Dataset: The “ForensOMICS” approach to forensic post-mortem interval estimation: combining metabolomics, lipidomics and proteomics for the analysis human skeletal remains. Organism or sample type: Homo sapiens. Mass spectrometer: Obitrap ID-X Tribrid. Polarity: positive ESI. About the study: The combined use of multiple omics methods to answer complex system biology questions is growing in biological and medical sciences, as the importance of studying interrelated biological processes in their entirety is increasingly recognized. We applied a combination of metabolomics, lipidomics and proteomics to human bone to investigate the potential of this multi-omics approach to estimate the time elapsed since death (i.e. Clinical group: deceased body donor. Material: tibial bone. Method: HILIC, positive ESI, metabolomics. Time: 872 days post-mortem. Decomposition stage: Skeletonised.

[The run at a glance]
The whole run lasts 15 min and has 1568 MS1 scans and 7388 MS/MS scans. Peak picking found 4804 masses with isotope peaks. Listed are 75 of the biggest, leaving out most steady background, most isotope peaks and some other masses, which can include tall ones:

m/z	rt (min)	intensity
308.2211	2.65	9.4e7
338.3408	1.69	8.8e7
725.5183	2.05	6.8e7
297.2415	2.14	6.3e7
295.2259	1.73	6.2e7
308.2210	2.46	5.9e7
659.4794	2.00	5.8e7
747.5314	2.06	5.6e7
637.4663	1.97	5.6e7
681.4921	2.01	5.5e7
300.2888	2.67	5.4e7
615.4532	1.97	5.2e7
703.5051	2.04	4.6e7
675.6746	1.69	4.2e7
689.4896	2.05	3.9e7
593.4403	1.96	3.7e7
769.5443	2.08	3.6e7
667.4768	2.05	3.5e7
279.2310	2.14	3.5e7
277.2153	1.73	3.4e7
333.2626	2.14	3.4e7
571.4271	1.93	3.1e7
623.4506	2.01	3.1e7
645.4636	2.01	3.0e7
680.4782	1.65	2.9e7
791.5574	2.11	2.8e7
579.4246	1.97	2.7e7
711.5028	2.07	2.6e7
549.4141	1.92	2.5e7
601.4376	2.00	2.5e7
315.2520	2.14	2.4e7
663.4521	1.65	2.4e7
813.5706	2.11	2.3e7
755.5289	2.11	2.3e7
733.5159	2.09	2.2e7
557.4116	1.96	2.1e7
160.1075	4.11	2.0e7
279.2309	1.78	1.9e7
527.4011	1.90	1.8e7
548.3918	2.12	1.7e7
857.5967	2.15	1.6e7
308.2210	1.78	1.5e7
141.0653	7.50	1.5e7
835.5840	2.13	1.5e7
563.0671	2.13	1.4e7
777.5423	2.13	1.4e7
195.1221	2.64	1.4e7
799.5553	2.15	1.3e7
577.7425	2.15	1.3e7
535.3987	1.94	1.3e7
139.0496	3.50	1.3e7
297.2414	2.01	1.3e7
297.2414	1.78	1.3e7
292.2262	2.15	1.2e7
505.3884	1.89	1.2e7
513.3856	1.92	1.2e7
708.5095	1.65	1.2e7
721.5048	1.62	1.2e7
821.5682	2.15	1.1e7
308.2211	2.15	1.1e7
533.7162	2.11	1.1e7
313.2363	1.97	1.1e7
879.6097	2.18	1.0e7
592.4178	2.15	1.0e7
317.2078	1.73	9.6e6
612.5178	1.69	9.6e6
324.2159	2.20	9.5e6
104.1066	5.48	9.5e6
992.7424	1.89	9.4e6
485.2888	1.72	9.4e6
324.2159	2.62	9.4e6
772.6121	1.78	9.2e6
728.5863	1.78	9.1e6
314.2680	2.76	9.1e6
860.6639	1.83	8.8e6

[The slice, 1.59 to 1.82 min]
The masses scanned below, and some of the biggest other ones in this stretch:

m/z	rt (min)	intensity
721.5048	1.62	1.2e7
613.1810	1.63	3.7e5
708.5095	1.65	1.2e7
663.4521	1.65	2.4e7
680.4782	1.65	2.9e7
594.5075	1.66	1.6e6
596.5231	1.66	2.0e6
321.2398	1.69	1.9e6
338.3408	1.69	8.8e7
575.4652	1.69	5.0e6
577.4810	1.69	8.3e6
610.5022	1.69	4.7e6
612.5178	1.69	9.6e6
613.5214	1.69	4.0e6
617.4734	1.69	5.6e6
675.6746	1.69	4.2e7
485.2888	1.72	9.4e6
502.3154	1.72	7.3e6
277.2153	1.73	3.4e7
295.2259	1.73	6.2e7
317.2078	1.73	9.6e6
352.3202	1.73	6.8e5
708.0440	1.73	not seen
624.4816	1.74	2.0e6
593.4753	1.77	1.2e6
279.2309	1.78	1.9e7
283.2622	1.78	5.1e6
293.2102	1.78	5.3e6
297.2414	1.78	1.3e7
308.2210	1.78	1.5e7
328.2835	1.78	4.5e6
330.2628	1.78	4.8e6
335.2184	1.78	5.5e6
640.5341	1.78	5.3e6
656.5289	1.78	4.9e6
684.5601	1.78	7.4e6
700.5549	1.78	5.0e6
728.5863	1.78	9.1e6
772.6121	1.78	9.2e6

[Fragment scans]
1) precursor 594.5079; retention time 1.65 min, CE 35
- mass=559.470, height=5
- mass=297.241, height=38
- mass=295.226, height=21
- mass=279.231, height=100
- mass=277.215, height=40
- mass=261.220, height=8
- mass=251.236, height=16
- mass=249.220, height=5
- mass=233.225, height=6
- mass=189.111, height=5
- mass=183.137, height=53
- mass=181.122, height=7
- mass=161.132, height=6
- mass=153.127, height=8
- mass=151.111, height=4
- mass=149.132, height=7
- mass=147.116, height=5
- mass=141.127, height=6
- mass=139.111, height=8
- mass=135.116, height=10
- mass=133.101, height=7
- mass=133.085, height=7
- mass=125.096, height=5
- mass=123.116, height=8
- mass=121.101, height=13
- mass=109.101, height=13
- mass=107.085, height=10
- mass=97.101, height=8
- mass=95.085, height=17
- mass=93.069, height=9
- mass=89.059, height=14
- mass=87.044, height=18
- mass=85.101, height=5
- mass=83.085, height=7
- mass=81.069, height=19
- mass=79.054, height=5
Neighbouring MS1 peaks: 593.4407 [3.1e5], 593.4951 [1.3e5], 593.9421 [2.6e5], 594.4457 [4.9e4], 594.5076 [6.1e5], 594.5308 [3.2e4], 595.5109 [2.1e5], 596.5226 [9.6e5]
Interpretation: Ion C36H68NO5+, likely [M+NH4]+ of C36H64O5; structure open.
Peak assignments:
  79.054 = C6H7+
  81.069 = C6H9+
  83.085 = C6H11+
  85.101 = C6H13+
  87.044 = C4H7O2+
  93.069 = C7H9+
  95.085 = C7H11+
  97.101 = C7H13+
  107.085 = C8H11+
  109.101 = C8H13+
  121.101 = C9H13+
  123.116 = C9H15+
  125.096 = C8H13O+
  133.101 = C10H13+
  135.116 = C10H15+
  139.111 = C9H15O+
  141.127 = C9H17O+
  147.116 = C11H15+
  149.132 = C11H17+
  151.111 = C10H15O+
  153.127 = C10H17O+
  161.132 = C12H17+
  181.122 = C11H17O2+
  183.137 = C11H19O2+
  189.111 = C9H17O4+
  233.225 = C17H29+
  249.220 = C17H29O+
  251.236 = C17H31O+
  261.220 = C18H29O+
  277.215 = C18H29O2+
  279.231 = C18H31O2+
  295.226 = C18H31O3+
  297.241 = C18H33O3+
  559.470 = C36H63O4+

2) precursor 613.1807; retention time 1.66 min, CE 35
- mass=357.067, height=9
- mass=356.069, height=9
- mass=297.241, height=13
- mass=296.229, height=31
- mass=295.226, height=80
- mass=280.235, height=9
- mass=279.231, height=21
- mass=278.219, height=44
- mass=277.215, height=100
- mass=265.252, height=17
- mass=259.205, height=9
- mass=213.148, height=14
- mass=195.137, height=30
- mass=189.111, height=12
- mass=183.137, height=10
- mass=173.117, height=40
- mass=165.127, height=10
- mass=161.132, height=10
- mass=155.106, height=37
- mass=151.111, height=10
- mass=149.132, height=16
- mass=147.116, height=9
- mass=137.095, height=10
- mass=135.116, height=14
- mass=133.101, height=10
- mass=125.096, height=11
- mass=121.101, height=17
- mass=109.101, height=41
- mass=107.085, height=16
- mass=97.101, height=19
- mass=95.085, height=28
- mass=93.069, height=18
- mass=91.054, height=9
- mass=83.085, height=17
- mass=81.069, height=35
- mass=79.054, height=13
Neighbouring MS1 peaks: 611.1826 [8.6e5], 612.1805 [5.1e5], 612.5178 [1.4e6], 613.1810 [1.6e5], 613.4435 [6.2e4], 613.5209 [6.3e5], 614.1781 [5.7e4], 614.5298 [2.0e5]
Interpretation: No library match. Tentative formulas, best first: C21H33N4O17+ 0.15. The spectrum may be mixed.

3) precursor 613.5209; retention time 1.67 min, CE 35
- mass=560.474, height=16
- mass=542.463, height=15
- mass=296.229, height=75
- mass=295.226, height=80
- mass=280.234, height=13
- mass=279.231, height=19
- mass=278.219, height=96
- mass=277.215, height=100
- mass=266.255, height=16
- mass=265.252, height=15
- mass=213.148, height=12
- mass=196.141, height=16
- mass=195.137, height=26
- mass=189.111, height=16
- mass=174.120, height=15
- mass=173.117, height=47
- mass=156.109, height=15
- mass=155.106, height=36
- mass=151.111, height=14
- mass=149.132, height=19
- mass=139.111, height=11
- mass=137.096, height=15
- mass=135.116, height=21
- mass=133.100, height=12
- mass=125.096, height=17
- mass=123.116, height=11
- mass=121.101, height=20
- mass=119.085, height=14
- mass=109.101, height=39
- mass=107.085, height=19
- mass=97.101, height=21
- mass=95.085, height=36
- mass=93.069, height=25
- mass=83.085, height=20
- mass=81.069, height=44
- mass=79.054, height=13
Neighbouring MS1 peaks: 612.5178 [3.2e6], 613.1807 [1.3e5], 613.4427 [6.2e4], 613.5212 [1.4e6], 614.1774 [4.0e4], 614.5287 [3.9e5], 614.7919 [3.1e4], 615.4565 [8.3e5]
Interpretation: Ion C36H70NO6+, likely [M+NH4]+ of C36H66O6; structure open. What was isolated is the M+1 isotope of that ion.

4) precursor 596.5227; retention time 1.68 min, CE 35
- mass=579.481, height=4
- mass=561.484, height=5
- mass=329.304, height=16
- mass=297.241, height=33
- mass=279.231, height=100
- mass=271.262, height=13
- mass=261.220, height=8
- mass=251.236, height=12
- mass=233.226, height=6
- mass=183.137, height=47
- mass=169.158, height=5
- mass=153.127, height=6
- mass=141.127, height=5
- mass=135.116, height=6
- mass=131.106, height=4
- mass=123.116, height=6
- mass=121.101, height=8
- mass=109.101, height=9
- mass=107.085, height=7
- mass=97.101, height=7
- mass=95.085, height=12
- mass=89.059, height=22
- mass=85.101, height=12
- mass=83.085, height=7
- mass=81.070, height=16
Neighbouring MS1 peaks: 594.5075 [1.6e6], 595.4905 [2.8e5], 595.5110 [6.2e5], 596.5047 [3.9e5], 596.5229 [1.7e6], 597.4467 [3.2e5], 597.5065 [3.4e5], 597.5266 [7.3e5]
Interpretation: Ion C36H70NO5+, likely [M+NH4]+ of C36H66O5; structure open.
Peak assignments:
  81.070 = C6H9+
  83.085 = C6H11+
  85.101 = C6H13+
  95.085 = C7H11+
  97.101 = C7H13+
  107.085 = C8H11+
  109.101 = C8H13+
  121.101 = C9H13+
  123.116 = C9H15+
  131.106 = C7H15O2+
  135.116 = C10H15+
  141.127 = C9H17O+
  153.127 = C10H17O+
  169.158 = C11H21O+
  183.137 = C11H19O2+
  233.226 = C17H29+
  251.236 = C17H31O+
  261.220 = C18H29O+
  271.262 = C17H35O2+
  279.231 = C18H31O2+
  297.241 = C18H33O3+
  329.304 = C20H41O3+
  561.484 = C36H65O4+

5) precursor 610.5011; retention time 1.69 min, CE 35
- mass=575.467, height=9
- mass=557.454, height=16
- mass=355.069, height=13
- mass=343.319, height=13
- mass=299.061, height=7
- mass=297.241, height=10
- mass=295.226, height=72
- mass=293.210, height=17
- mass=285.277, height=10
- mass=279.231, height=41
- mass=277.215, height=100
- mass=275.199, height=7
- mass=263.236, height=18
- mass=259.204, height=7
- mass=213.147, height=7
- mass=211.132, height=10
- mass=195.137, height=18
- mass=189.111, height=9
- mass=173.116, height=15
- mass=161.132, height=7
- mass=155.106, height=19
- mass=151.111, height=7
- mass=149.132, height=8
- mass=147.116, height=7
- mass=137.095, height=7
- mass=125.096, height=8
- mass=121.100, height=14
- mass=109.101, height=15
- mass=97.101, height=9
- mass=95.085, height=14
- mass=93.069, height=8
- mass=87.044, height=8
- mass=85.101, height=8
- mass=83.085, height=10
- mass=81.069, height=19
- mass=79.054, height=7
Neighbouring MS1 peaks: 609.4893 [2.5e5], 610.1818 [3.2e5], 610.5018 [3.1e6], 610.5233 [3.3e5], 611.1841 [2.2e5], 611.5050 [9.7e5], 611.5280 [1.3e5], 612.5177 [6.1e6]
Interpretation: Ion C36H68NO6+, likely [M+NH4]+ of C36H64O6; structure open.
Peak assignments:
  79.054 = C6H7+
  81.069 = C6H9+
  83.085 = C6H11+
  85.101 = C6H13+
  87.044 = C4H7O2+
  93.069 = C7H9+
  95.085 = C7H11+
  97.101 = C7H13+
  109.101 = C8H13+
  121.100 = C9H13+
  125.096 = C8H13O+
  137.095 = C9H13O+
  147.116 = C11H15+
  149.132 = C11H17+
  151.111 = C10H15O+
  155.106 = C9H15O2+
  161.132 = C12H17+
  173.116 = C9H17O3+
  189.111 = C9H17O4+
  195.137 = C12H19O2+
  211.132 = C12H19O3+
  213.147 = C12H21O3+
  259.204 = C18H27O+
  263.236 = C18H31O+
  275.199 = C18H27O2+
  277.215 = C18H29O2+
  279.231 = C18H31O2+
  285.277 = C18H37O2+
  293.210 = C18H29O3+
  295.226 = C18H31O3+
  297.241 = C18H33O3+
  343.319 = C21H43O3+
  557.454 = C36H61O4+

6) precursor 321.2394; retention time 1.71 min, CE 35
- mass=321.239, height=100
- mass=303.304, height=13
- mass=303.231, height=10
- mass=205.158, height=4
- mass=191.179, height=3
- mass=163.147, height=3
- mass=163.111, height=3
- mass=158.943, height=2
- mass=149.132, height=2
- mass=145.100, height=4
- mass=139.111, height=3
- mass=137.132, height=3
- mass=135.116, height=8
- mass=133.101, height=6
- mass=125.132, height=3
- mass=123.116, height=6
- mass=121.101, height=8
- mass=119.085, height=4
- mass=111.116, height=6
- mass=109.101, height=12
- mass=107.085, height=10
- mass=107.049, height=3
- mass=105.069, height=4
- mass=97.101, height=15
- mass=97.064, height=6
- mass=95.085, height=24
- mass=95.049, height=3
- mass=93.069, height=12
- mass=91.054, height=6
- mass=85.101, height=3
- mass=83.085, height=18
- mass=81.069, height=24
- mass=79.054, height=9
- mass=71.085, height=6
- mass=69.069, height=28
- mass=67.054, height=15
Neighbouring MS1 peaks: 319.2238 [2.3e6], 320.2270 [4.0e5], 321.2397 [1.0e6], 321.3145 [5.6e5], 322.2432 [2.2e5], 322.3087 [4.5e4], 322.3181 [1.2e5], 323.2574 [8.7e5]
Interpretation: Ion formula probably C18H34NaO3+. A better scan would help confirm this.
Peak assignments:
  67.054 = C5H7+
  69.069 = C5H9+
  71.085 = C5H11+
  79.054 = C6H7+
  81.069 = C6H9+
  83.085 = C6H11+
  85.101 = C6H13+
  91.054 = C7H7+
  93.069 = C7H9+
  95.049 = C6H7O+
  95.085 = C7H11+
  97.064 = C6H9O+
  97.101 = C7H13+
  105.069 = C8H9+
  107.049 = C7H7O+
  107.085 = C8H11+
  109.101 = C8H13+
  111.116 = C8H15+
  119.085 = C9H11+
  121.101 = C9H13+
  123.116 = C9H15+
  125.132 = C9H17+
  133.101 = C10H13+
  135.116 = C10H15+
  137.132 = C10H17+
  139.111 = C9H15O+
  145.100 = C11H13+
  149.132 = C11H17+
  163.111 = C11H15O+
  163.147 = C12H19+
  191.179 = C14H23+
  321.239 = C18H34NaO3+ precursor

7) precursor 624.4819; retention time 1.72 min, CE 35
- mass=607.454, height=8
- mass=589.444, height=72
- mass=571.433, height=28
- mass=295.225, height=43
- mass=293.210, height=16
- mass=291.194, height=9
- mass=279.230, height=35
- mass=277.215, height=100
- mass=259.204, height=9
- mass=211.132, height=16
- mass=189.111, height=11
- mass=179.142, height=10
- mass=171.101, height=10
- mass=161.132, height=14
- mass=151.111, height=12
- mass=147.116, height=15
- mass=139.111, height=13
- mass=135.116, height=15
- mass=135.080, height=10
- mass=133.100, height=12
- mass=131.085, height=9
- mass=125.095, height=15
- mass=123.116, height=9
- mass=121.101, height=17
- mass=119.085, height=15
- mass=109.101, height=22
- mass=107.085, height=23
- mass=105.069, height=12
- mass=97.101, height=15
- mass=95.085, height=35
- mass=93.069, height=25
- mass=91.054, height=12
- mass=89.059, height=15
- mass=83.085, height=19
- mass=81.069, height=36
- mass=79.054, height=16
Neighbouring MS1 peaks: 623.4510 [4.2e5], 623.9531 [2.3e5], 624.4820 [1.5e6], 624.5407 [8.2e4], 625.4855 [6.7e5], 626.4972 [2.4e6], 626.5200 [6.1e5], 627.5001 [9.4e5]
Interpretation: Ion C36H66NO7+, likely [M+NH4]+ of C36H62O7; structure open.
Peak assignments:
  79.054 = C6H7+
  81.069 = C6H9+
  83.085 = C6H11+
  91.054 = C7H7+
  93.069 = C7H9+
  95.085 = C7H11+
  97.101 = C7H13+
  105.069 = C8H9+
  107.085 = C8H11+
  109.101 = C8H13+
  119.085 = C9H11+
  121.101 = C9H13+
  123.116 = C9H15+
  125.095 = C8H13O+
  131.085 = C10H11+
  133.100 = C10H13+
  135.080 = C9H11O+
  135.116 = C10H15+
  139.111 = C9H15O+
  147.116 = C11H15+
  151.111 = C10H15O+
  161.132 = C12H17+
  171.101 = C9H15O3+
  179.142 = C12H19O+
  189.111 = C9H17O4+
  211.132 = C12H19O3+
  259.204 = C18H27O+
  277.215 = C18H29O2+
  279.230 = C18H31O2+
  291.194 = C18H27O3+
  293.210 = C18H29O3+
  295.225 = C18H31O3+
  571.433 = C36H59O5+
  589.444 = C36H61O6+
  607.454 = C36H63O7+

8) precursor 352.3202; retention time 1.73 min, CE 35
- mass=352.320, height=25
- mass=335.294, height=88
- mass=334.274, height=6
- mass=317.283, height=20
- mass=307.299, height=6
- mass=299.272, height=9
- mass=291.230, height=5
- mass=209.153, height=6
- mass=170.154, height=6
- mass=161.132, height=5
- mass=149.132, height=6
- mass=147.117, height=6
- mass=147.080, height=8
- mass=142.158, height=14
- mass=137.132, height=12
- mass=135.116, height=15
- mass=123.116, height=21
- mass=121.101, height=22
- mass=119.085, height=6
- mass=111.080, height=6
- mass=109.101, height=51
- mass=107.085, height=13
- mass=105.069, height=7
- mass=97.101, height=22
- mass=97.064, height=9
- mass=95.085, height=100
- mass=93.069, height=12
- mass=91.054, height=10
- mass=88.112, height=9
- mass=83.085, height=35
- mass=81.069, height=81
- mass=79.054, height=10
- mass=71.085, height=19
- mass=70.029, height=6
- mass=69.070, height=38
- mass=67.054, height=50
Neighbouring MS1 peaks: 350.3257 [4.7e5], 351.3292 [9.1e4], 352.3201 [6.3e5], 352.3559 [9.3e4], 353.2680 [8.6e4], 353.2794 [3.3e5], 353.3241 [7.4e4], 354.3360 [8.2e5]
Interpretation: Ion formula C22H42NO2+; adduct and structure open.
Peak assignments:
  67.054 = C5H7+
  69.070 = C5H9+
  70.029 = C3H4NO+
  71.085 = C5H11+
  79.054 = C6H7+
  81.069 = C6H9+
  83.085 = C6H11+
  88.112 = C5H14N+
  91.054 = C7H7+
  93.069 = C7H9+
  95.085 = C7H11+
  97.064 = C6H9O+
  97.101 = C7H13+
  105.069 = C8H9+
  107.085 = C8H11+
  109.101 = C8H13+
  111.080 = C7H11O+
  119.085 = C9H11+
  121.101 = C9H13+
  123.116 = C9H15+
  135.116 = C10H15+
  137.132 = C10H17+
  142.158 = C9H20N+
  147.080 = C10H11O+
  147.117 = C11H15+
  149.132 = C11H17+
  161.132 = C12H17+
  170.154 = C10H20NO+
  209.153 = C13H21O2+
  299.272 = C22H35+
  307.299 = C21H39O+
  317.283 = C22H37O+
  335.294 = C22H39O2+
  352.320 = C22H42NO2+ precursor

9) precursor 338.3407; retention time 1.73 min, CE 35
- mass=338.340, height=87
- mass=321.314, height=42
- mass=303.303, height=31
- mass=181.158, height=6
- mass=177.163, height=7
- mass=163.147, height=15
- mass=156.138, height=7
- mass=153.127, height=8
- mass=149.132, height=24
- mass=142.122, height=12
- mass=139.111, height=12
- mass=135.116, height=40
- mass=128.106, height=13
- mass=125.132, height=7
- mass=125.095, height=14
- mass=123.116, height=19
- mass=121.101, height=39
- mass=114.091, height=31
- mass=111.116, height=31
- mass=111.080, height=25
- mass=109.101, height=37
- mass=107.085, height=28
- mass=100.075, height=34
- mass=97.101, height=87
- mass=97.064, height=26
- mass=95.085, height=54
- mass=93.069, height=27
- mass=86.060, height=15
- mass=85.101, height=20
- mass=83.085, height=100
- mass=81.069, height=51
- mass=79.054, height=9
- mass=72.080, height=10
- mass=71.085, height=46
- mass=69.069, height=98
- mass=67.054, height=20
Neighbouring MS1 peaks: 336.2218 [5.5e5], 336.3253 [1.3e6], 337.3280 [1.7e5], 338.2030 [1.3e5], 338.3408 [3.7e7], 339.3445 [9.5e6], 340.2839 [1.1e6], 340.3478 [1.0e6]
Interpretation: Ion formula C22H44NO+; adduct and structure open. Likely class: Fatty Acyls.
Peak assignments:
  67.054 = C5H7+
  69.069 = C5H9+
  71.085 = C5H11+
  72.080 = C4H10N+
  79.054 = C6H7+
  81.069 = C6H9+
  83.085 = C6H11+
  85.101 = C6H13+
  86.060 = C4H8NO+
  93.069 = C7H9+
  95.085 = C7H11+
  97.064 = C6H9O+
  97.101 = C7H13+
  100.075 = C5H10NO+
  107.085 = C8H11+
  109.101 = C8H13+
  111.080 = C7H11O+
  111.116 = C8H15+
  114.091 = C6H12NO+
  121.101 = C9H13+
  123.116 = C9H15+
  125.095 = C8H13O+
  125.132 = C9H17+
  128.106 = C7H14NO+
  135.116 = C10H15+
  139.111 = C9H15O+
  142.122 = C8H16NO+
  149.132 = C11H17+
  153.127 = C10H17O+
  156.138 = C9H18NO+
  163.147 = C12H19+
  177.163 = C13H21+
  181.158 = C12H21O+
  303.303 = C22H39+
  321.314 = C22H41O+
  338.340 = C22H44NO+ precursor

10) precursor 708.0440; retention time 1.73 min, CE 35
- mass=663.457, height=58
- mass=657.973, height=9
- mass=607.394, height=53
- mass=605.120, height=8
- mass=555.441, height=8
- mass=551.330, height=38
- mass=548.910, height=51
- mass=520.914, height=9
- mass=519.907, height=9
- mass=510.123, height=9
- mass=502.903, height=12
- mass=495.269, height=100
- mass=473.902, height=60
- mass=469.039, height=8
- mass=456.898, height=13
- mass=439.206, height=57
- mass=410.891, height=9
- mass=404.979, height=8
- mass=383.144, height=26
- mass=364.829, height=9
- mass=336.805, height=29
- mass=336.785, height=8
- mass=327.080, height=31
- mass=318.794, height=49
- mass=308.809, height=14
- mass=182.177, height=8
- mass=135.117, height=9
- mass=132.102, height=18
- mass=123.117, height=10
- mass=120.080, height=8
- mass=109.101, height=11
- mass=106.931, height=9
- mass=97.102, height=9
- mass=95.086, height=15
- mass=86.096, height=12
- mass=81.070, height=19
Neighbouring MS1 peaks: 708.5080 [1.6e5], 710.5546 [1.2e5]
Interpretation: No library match. Formula: undetermined.

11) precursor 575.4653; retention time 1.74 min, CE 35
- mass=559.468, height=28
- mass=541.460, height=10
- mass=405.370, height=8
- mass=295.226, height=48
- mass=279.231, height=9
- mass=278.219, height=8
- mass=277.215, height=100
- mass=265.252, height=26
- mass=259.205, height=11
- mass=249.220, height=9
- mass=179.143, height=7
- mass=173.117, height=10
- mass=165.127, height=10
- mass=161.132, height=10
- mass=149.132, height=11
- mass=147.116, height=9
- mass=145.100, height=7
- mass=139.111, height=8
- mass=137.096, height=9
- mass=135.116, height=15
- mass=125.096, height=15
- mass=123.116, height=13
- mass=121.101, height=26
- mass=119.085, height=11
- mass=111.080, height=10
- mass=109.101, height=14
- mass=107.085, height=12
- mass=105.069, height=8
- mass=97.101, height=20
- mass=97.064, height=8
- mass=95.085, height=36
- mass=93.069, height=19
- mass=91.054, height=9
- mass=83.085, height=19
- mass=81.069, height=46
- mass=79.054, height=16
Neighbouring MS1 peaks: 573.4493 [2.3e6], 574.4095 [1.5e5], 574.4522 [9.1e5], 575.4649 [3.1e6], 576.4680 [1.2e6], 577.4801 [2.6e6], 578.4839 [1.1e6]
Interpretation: Comes out with scan 5, and the two masses fit one molecule, C36H64O6, as [M+NH4]+ there and [M+H-H2O]+ here. That would make the ion C36H63O5+.
Peak assignments:
  79.054 = C6H7+
  81.069 = C6H9+
  83.085 = C6H11+
  91.054 = C7H7+
  93.069 = C7H9+
  95.085 = C7H11+
  97.064 = C6H9O+
  97.101 = C7H13+
  105.069 = C8H9+
  107.085 = C8H11+
  109.101 = C8H13+
  111.080 = C7H11O+
  119.085 = C9H11+
  121.101 = C9H13+
  123.116 = C9H15+
  125.096 = C8H13O+
  135.116 = C10H15+
  137.096 = C9H13O+
  139.111 = C9H15O+
  145.100 = C11H13+
  147.116 = C11H15+
  149.132 = C11H17+
  161.132 = C12H17+
  165.127 = C11H17O+
  173.117 = C9H17O3+
  179.143 = C12H19O+
  249.220 = C17H29O+
  259.205 = C18H27O+
  265.252 = C18H33O+
  277.215 = C18H29O2+
  279.231 = C18H31O2+
  295.226 = C18H31O3+
  405.370 = C27H49O2+

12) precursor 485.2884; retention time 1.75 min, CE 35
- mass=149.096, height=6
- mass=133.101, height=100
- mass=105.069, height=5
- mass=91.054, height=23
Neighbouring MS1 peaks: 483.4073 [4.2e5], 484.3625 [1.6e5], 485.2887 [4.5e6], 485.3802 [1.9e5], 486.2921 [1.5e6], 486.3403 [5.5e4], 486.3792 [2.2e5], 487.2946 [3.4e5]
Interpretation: C29H40O6, [M+H]+: CCCc1ccc(C2OC(C(O)CO)C3OC(c4ccc(CCC)cc4)OC(CCC)C3O2)cc1 or an isomer (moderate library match). Compound class: Benzene and substituted derivatives.
Peak assignments:
  91.054 = C7H7+
  105.069 = C8H9+
  133.101 = C10H13+
  149.096 = C10H13O+

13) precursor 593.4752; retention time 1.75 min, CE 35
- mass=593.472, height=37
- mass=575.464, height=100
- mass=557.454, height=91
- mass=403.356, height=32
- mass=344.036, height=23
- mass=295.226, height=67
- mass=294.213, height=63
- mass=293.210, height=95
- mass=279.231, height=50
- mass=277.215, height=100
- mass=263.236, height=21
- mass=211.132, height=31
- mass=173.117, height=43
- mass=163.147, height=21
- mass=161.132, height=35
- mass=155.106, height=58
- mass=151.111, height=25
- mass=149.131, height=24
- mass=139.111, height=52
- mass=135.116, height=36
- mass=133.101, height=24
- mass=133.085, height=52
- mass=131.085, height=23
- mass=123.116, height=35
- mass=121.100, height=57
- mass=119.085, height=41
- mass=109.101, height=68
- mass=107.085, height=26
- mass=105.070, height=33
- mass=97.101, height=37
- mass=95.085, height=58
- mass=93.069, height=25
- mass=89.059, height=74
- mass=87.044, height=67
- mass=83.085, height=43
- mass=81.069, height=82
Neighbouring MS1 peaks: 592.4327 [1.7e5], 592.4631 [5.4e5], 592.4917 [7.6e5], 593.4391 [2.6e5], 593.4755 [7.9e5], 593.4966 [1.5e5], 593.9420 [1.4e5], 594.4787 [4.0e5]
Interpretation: Ion formula C36H65O6+; adduct and structure open.
Peak assignments:
  81.069 = C6H9+
  83.085 = C6H11+
  87.044 = C4H7O2+
  93.069 = C7H9+
  95.085 = C7H11+
  97.101 = C7H13+
  105.070 = C8H9+
  107.085 = C8H11+
  109.101 = C8H13+
  119.085 = C9H11+
  121.100 = C9H13+
  123.116 = C9H15+
  131.085 = C10H11+
  133.101 = C10H13+
  135.116 = C10H15+
  139.111 = C9H15O+
  149.131 = C11H17+
  151.111 = C10H15O+
  155.106 = C9H15O2+
  161.132 = C12H17+
  163.147 = C12H19+
  173.117 = C9H17O3+
  211.132 = C12H19O3+
  263.236 = C18H31O+
  277.215 = C18H29O2+
  279.231 = C18H31O2+
  293.210 = C18H29O3+
  295.226 = C18H31O3+
  403.356 = C27H47O2+
  557.454 = C36H61O4+
  575.464 = C36H63O5+
  593.472 = C36H65O6+ precursor

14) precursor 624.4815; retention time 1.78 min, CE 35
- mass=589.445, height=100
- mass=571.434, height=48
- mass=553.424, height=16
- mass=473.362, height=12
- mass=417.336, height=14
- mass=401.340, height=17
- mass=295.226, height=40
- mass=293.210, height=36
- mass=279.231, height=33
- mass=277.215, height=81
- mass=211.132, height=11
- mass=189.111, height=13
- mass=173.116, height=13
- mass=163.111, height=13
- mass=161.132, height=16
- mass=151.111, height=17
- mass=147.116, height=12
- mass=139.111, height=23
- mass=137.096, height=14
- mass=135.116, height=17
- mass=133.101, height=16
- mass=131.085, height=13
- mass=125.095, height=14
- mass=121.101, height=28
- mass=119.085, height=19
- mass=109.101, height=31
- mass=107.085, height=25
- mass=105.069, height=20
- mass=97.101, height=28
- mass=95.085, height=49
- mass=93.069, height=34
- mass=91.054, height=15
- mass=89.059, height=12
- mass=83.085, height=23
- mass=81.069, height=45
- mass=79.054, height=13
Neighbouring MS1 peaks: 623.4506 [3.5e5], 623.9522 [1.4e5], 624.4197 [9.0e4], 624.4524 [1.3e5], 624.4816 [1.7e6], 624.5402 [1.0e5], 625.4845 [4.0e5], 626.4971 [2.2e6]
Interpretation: Ion formula C36H66NO7+; adduct and structure open.
Peak assignments:
  79.054 = C6H7+
  81.069 = C6H9+
  83.085 = C6H11+
  91.054 = C7H7+
  93.069 = C7H9+
  95.085 = C7H11+
  97.101 = C7H13+
  105.069 = C8H9+
  107.085 = C8H11+
  109.101 = C8H13+
  119.085 = C9H11+
  121.101 = C9H13+
  125.095 = C8H13O+
  131.085 = C10H11+
  133.101 = C10H13+
  135.116 = C10H15+
  137.096 = C9H13O+
  139.111 = C9H15O+
  147.116 = C11H15+
  151.111 = C10H15O+
  161.132 = C12H17+
  163.111 = C11H15O+
  173.116 = C9H17O3+
  189.111 = C9H17O4+
  211.132 = C12H19O3+
  277.215 = C18H29O2+
  279.231 = C18H31O2+
  293.210 = C18H29O3+
  295.226 = C18H31O3+
  401.340 = C27H45O2+
  553.424 = C36H57O4+
  571.434 = C36H59O5+
  589.445 = C36H61O6+

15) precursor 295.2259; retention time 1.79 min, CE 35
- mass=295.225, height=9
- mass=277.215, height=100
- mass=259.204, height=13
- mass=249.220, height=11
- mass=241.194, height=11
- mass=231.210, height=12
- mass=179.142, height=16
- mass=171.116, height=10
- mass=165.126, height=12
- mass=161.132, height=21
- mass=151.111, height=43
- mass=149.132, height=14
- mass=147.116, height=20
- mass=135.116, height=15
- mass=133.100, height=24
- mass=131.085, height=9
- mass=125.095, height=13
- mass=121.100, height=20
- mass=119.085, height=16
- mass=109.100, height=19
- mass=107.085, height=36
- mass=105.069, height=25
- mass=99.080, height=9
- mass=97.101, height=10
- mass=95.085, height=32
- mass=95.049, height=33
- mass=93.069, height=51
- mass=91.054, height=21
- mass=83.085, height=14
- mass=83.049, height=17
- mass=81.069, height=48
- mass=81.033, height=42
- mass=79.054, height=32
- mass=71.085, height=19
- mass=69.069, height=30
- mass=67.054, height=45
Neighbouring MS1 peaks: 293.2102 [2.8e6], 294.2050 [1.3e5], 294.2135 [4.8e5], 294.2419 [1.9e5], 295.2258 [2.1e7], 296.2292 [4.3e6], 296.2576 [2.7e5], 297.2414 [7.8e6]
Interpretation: Ion formula C18H31O3+; adduct and structure open. Likely class: Fatty Acyls.
Peak assignments:
  67.054 = C5H7+
  69.069 = C5H9+
  71.085 = C5H11+
  79.054 = C6H7+
  81.033 = C5H5O+
  81.069 = C6H9+
  83.049 = C5H7O+
  83.085 = C6H11+
  91.054 = C7H7+
  93.069 = C7H9+
  95.049 = C6H7O+
  95.085 = C7H11+
  97.101 = C7H13+
  99.080 = C6H11O+
  105.069 = C8H9+
  107.085 = C8H11+
  109.100 = C8H13+
  119.085 = C9H11+
  121.100 = C9H13+
  125.095 = C8H13O+
  131.085 = C10H11+
  133.100 = C10H13+
  135.116 = C10H15+
  147.116 = C11H15+
  149.132 = C11H17+
  151.111 = C10H15O+
  161.132 = C12H17+
  165.126 = C11H17O+
  179.142 = C12H19O+
  231.210 = C17H27+
  241.194 = C18H25+
  249.220 = C17H29O+
  259.204 = C18H27O+
  277.215 = C18H29O2+
  295.225 = C18H31O3+ precursor

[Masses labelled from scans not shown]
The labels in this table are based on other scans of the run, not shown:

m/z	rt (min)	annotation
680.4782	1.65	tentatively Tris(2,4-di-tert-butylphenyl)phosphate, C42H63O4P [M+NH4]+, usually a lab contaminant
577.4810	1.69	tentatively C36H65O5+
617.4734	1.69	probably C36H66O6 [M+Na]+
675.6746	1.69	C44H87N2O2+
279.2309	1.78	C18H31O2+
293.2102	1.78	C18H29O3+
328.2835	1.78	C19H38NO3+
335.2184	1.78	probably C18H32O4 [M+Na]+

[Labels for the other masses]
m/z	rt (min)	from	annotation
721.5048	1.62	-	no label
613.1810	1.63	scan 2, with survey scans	probably an isotope peak of 610.1823
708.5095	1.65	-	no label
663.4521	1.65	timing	probably [M+H]+ of the molecule that gives 680.4782 (tentatively Tris(2,4-di-tert-butylphenyl)phosphate), usually a lab contaminant
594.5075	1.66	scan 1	probably C36H64O5 [M+NH4]+
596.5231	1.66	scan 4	probably C36H66O5 [M+NH4]+
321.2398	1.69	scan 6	tentatively C18H34NaO3+
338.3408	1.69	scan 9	C22H44NO+
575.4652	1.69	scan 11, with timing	probably [M+H-H2O]+ of the molecule that gives 610.5022 (C36H64O6)
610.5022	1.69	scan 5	probably C36H64O6 [M+NH4]+
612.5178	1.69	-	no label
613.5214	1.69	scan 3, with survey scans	probably an isotope peak of 612.5178
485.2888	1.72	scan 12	tentatively CCCc1ccc(C2OC(C(O)CO)C3OC(c4ccc(CCC)cc4)OC(CCC)C3O2)cc1 or an isomer, C29H40O6 [M+H]+
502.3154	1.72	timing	probably [M+NH4]+ of the molecule that gives 485.2888 (C29H40O6)
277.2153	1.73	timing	probably [M+H-H2O]+ of the molecule that gives 295.2259 (C18H30O3)
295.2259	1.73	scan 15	C18H31O3+, which with 317.2078 and 277.2153 fits [M+H]+ of C18H30O3
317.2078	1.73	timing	probably [M+Na]+ of the molecule that gives 295.2259 (C18H30O3)
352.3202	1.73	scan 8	C22H42NO2+
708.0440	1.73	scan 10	no label
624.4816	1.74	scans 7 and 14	probably C36H62O7 [M+NH4]+
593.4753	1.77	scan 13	C36H65O6+
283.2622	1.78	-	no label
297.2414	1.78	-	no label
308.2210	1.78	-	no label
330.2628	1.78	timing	probably [M+NH4]+ of the molecule that gives 335.2184 (C18H32O4)
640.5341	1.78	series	probably a PEG-type polymer or detergent, one of a series with steps of C2H4O
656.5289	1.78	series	probably a PEG-type polymer or detergent, one of a series with steps of C2H4O
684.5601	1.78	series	probably a PEG-type polymer or detergent, one of a series with steps of C2H4O
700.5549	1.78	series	probably a PEG-type polymer or detergent, one of a series with steps of C2H4O
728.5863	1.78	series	probably a PEG-type polymer or detergent, one of a series with steps of C2H4O
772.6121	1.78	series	probably a PEG-type polymer or detergent, one of a series with steps of C2H4O

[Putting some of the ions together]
- At 1.65 min, 2 masses probably come from one molecule, tentatively Tris(2,4-di-tert-butylphenyl)phosphate (C42H63O4P), usually a lab contaminant: 680.4782 [M+NH4]+ and 663.4521 [M+H]+.
- At 1.69 min, 2 masses probably come from one molecule, C36H64O6: 610.5022 [M+NH4]+ and 575.4652 [M+H-H2O]+.
- At 1.72 min, 2 masses probably come from one molecule, tentatively CCCc1ccc(C2OC(C(O)CO)C3OC(c4ccc(CCC)cc4)OC(CCC)C3O2)cc1 or an isomer (C29H40O6): 485.2888 [M+H]+ and 502.3154 [M+NH4]+.
- At 1.73 min, 3 masses probably come from one molecule, C18H30O3: 295.2259 [M+H]+, 317.2078 [M+Na]+ and 277.2153 [M+H-H2O]+.
- At 1.78 min, 2 masses probably come from one molecule, C18H32O4: 335.2184 [M+Na]+ and 330.2628 [M+NH4]+.